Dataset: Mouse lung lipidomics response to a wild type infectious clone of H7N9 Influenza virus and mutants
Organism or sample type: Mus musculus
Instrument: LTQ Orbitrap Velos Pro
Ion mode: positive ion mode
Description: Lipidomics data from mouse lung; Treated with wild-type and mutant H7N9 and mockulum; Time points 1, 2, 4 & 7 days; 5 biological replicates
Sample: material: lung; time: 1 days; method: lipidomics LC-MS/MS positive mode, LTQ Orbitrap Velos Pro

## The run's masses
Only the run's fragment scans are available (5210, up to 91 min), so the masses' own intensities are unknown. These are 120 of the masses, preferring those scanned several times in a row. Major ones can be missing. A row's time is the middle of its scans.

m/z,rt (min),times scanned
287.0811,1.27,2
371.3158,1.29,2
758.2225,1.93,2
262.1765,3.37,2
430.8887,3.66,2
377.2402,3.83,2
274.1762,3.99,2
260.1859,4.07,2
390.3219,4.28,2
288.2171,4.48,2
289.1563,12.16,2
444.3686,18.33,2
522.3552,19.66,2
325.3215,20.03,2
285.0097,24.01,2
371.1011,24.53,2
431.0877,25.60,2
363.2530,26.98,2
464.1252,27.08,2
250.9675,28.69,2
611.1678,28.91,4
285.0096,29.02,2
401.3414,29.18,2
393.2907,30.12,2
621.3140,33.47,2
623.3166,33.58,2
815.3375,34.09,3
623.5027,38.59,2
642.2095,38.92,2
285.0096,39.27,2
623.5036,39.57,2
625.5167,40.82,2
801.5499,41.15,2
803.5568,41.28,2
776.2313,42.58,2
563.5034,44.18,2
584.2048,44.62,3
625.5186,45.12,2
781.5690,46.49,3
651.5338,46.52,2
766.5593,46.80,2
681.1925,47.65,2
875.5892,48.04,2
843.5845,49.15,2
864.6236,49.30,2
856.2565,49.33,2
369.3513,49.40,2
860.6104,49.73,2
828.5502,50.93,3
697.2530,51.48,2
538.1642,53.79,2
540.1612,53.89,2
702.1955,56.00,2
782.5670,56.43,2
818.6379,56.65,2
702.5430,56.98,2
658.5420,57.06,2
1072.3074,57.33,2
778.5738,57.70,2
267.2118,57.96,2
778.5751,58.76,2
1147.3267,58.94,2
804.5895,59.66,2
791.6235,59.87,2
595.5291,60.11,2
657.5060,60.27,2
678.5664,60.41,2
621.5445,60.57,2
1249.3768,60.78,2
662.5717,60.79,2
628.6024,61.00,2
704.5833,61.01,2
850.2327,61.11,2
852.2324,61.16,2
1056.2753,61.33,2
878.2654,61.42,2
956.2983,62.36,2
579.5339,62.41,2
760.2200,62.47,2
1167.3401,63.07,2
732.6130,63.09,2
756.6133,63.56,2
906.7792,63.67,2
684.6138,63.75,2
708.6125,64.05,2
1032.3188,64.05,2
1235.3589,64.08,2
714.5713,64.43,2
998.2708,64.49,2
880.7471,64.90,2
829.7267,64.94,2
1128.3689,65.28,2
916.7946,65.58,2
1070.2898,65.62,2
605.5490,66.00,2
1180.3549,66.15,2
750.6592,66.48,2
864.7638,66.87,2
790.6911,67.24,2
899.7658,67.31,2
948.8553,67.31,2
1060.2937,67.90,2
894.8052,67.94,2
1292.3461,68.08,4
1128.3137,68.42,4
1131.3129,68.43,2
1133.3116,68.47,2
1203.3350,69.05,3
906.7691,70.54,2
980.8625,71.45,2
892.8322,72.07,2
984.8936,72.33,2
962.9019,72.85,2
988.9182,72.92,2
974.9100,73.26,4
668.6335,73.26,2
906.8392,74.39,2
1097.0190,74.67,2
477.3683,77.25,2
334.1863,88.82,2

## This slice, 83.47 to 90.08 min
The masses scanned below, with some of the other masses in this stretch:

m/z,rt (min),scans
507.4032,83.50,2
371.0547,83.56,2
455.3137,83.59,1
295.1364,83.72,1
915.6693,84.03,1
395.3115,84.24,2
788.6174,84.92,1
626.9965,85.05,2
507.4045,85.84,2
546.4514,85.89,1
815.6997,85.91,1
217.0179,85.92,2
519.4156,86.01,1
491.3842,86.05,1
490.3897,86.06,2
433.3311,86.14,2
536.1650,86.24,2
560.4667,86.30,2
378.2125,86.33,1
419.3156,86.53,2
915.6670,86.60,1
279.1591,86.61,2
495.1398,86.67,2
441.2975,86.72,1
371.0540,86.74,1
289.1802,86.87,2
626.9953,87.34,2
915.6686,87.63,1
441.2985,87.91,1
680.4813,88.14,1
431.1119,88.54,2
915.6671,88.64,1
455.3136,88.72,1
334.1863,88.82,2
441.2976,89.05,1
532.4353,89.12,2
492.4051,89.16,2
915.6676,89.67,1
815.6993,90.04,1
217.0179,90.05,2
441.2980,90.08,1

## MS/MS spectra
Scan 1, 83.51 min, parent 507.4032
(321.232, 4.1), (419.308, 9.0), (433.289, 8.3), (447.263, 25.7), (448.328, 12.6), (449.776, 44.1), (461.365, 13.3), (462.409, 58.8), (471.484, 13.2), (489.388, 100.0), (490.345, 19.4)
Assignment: Tentative composition C31H55O5+.

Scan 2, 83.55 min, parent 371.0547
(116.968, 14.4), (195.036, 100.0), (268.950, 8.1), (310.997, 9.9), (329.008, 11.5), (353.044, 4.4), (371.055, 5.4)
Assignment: Reads as metal adduct ion.

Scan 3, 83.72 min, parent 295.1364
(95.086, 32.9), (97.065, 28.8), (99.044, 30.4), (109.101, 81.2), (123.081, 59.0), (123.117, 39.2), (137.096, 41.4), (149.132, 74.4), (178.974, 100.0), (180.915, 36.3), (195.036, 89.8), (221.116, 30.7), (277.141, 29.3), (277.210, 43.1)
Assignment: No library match. No formula scored well. By mass alone: 149.132 C11H17+, 123.117 C9H15+, 109.101 C8H13+, 97.065 C6H9O+, 95.086 C7H11+.

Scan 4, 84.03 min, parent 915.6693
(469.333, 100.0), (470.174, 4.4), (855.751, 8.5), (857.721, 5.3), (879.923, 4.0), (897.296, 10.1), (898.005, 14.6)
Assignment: Tentative composition C56H92NaO8+.
Fragment ions: 469.333: C30H45O4+

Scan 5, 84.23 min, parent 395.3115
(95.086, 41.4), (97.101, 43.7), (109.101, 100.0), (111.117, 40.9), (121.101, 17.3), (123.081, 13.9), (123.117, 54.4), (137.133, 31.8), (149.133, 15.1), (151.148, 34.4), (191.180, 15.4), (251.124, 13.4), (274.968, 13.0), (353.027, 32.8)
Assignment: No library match. No formula scored well. By mass alone: 151.148 C11H19+, 149.133 C11H17+, 137.133 C10H17+, 123.117 C9H15+, 121.101 C9H13+, 111.117 C8H15+, 109.101 C8H13+, 97.101 C7H13+, 95.086 C7H11+.

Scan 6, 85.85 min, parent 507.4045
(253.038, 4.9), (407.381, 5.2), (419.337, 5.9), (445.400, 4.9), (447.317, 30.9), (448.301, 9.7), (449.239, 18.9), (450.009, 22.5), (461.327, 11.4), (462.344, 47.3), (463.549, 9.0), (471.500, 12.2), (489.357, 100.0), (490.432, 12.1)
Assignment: Tentative composition C31H55O5+. This scan alone may not settle the call. Some main peaks are unassigned, so the spectrum may be mixed.

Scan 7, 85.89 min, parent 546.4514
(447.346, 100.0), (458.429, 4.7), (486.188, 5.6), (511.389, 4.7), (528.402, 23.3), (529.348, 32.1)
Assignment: Tentative composition C34H60NO4+.
Fragment ions: 447.346: C28H47O4+

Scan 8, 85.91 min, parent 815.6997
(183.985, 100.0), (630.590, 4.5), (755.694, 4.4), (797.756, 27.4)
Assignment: Tentative composition C47H96N2O6P+. This scan alone may not settle the call. Some main peaks are unassigned, so the spectrum may be mixed.

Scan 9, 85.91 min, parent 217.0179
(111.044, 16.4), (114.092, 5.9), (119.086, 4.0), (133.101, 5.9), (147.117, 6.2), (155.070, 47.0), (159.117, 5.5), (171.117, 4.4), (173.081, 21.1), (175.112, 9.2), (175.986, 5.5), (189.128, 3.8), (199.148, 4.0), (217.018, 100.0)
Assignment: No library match. No formula scored well. By mass alone: 111.044 C6H7O2+.

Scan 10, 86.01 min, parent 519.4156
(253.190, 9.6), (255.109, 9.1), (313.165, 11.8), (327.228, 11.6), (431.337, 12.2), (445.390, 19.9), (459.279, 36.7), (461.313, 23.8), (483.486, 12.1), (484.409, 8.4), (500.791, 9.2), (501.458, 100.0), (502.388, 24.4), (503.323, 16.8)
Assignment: Tentative composition C31H55N2O4+. This scan alone may not settle the call.

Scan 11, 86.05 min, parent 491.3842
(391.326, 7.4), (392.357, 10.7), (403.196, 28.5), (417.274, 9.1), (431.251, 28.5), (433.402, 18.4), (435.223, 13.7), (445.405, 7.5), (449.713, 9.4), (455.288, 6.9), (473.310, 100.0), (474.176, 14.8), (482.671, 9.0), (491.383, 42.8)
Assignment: Tentative composition C29H51N2O4+. This scan alone may not settle the call. Some main peaks are unassigned, so the spectrum may be mixed.

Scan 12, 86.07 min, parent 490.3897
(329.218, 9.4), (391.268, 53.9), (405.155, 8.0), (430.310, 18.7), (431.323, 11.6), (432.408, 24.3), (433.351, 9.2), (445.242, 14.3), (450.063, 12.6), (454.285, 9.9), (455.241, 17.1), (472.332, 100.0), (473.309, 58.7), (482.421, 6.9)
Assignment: Tentative composition C30H52NO4+. Some main peaks are unassigned, so the spectrum may be mixed.

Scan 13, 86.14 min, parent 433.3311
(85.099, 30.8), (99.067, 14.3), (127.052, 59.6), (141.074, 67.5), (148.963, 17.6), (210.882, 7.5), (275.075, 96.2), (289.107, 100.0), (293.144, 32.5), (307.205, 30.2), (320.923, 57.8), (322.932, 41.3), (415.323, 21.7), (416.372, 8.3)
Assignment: Tentative composition C27H45O4+. Some main peaks are unassigned, so the spectrum may be mixed.

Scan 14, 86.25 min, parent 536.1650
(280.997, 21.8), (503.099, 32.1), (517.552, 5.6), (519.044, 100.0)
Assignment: Reads as siloxane background ion. This scan alone may not settle the call.

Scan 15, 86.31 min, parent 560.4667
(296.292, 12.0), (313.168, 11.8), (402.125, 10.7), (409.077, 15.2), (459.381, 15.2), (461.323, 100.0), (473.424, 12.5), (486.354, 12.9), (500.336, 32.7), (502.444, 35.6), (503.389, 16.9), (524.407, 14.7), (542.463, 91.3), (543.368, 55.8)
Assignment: Tentative composition C35H62NO4+.

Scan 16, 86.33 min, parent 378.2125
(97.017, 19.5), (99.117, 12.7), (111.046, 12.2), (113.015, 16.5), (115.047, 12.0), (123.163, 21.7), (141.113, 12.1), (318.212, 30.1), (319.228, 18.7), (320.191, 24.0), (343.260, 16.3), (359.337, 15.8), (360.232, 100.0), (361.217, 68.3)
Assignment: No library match. No formula scored well. By mass alone: 141.113 C6H13N4+, 99.117 C7H15+.

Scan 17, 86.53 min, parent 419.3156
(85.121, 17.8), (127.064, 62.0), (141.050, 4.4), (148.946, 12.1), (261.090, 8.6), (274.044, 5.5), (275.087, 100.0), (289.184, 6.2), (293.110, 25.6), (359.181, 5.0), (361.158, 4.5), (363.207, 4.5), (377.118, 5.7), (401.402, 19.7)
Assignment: Tentative composition C26H43O4+. This scan alone may not settle the call. Some main peaks are unassigned, so the spectrum may be mixed.

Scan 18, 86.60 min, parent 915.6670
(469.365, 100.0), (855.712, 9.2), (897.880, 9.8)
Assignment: Tentative composition C56H92NaO8+. This scan alone may not settle the call.
Fragment ions: 469.365: C29H50NaO3+

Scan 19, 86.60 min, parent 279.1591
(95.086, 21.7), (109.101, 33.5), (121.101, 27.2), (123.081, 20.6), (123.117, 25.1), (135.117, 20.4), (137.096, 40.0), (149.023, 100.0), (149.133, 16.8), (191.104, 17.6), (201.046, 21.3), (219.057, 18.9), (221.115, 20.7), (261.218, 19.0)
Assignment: Likely formula C16H22O4 ([M+H]+, ion C16H23O4+).
Fragment ions: 149.133: C11H17+; 149.023: C8H5O3+; 137.096: C9H13O+; 135.117: C10H15+; 123.117: C9H15+; 123.081: C8H11O+; 121.101: C9H13+; 109.101: C8H13+; 95.086: C7H11+

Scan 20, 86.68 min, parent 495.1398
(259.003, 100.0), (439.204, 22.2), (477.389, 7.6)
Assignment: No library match. Formula candidates: C25H23N2O9+, score 0.12.

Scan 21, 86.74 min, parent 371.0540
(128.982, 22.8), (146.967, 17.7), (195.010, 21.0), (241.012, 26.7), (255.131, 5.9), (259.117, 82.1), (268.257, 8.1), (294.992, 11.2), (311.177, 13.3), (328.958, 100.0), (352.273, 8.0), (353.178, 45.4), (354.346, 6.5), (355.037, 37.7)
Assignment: Reads as metal adduct ion. This scan alone may not settle the call.

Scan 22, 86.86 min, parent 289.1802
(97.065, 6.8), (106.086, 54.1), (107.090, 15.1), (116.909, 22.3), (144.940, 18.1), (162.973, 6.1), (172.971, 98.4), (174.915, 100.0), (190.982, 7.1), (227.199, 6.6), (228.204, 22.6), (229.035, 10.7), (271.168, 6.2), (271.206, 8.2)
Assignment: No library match. No formula scored well. By mass alone: 97.065 C6H9O+.

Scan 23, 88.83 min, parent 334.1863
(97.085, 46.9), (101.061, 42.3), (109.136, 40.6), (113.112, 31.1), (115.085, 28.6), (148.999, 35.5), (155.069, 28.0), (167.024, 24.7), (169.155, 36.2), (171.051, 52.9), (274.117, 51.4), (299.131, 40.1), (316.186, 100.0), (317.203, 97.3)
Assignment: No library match. No formula scored well.

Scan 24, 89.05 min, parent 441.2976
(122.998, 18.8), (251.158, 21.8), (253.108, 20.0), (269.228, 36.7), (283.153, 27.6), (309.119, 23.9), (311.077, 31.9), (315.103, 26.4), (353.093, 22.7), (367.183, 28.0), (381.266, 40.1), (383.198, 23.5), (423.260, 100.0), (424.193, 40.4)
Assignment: Tentative composition C26H42NaO4+. This scan alone may not settle the call.

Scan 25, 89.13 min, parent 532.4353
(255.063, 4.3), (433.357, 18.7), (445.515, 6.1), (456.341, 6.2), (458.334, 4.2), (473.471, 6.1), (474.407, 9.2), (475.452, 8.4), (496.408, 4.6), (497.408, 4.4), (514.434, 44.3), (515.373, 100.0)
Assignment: Tentative composition C33H58NO4+. Some main peaks are unassigned, so the spectrum may be mixed.

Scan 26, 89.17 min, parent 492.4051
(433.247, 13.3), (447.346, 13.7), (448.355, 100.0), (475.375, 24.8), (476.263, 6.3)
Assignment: Tentative composition C30H54NO4+.
Fragment ions: 448.355: C28H48O4+•; 447.346: C28H47O4+

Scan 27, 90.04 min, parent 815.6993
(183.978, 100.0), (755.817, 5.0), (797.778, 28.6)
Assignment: Tentative composition C47H96N2O6P+. This scan alone may not settle the call.

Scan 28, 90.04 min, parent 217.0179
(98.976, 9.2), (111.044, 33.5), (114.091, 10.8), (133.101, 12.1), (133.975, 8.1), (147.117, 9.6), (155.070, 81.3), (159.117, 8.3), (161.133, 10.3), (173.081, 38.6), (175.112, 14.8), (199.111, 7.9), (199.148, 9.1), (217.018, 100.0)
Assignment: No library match. No formula scored well. By mass alone: 111.044 C6H7O2+.

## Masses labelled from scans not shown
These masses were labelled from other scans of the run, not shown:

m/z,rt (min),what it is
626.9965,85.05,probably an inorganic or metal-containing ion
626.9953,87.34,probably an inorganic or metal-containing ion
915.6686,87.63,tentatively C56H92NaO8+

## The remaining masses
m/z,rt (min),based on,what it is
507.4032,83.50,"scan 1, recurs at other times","tentatively C31H55O5+ (perhaps background, or a peak's tail)"
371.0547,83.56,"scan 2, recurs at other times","probably a metal adduct ion (perhaps background, or a peak's tail)"
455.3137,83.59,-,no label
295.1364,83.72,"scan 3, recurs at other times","no label (perhaps background, or a peak's tail)"
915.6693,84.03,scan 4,tentatively C56H92NaO8+
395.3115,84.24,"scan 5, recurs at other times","no label (perhaps background, or a peak's tail)"
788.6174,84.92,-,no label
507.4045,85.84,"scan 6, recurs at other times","tentatively C31H55O5+ (the spectrum may be mixed) (perhaps background, or a peak's tail)"
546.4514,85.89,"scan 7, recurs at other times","tentatively C34H60NO4+ (perhaps background, or a peak's tail)"
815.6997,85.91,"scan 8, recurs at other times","tentatively C47H96N2O6P+ (the spectrum may be mixed) (perhaps background, or a peak's tail)"
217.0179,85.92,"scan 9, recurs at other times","no label (perhaps background, or a peak's tail)"
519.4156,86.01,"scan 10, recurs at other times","tentatively C31H55N2O4+ (perhaps background, or a peak's tail)"
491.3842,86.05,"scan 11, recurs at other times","tentatively C29H51N2O4+ (the spectrum may be mixed) (perhaps background, or a peak's tail)"
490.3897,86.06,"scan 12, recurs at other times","tentatively C30H52NO4+ (the spectrum may be mixed) (perhaps background, or a peak's tail)"
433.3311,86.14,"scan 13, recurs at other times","tentatively C27H45O4+ (the spectrum may be mixed) (perhaps background, or a peak's tail)"
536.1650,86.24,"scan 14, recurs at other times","probably a siloxane background ion (perhaps background, or a peak's tail)"
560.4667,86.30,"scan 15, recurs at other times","tentatively C35H62NO4+ (perhaps background, or a peak's tail)"
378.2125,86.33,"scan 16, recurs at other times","no label (perhaps background, or a peak's tail)"
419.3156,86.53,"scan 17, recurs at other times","tentatively C26H43O4+ (the spectrum may be mixed) (perhaps background, or a peak's tail)"
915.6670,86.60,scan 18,tentatively C56H92NaO8+
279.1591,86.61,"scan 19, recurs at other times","probably C16H22O4 [M+H]+ (perhaps background, or a peak's tail)"
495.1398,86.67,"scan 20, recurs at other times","no label (perhaps background, or a peak's tail)"
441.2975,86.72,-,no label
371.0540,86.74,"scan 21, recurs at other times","probably a metal adduct ion (perhaps background, or a peak's tail)"
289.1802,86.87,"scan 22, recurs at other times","no label (perhaps background, or a peak's tail)"
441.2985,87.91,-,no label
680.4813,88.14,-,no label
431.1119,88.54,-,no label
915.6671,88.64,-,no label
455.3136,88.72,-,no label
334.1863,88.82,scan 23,no label
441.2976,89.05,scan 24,tentatively C26H42NaO4+
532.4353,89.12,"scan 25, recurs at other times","tentatively C33H58NO4+ (the spectrum may be mixed) (perhaps background, or a peak's tail)"
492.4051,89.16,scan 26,tentatively C30H54NO4+
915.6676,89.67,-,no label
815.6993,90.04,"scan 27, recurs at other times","tentatively C47H96N2O6P+ (perhaps background, or a peak's tail)"
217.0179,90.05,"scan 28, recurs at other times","no label (perhaps background, or a peak's tail)"
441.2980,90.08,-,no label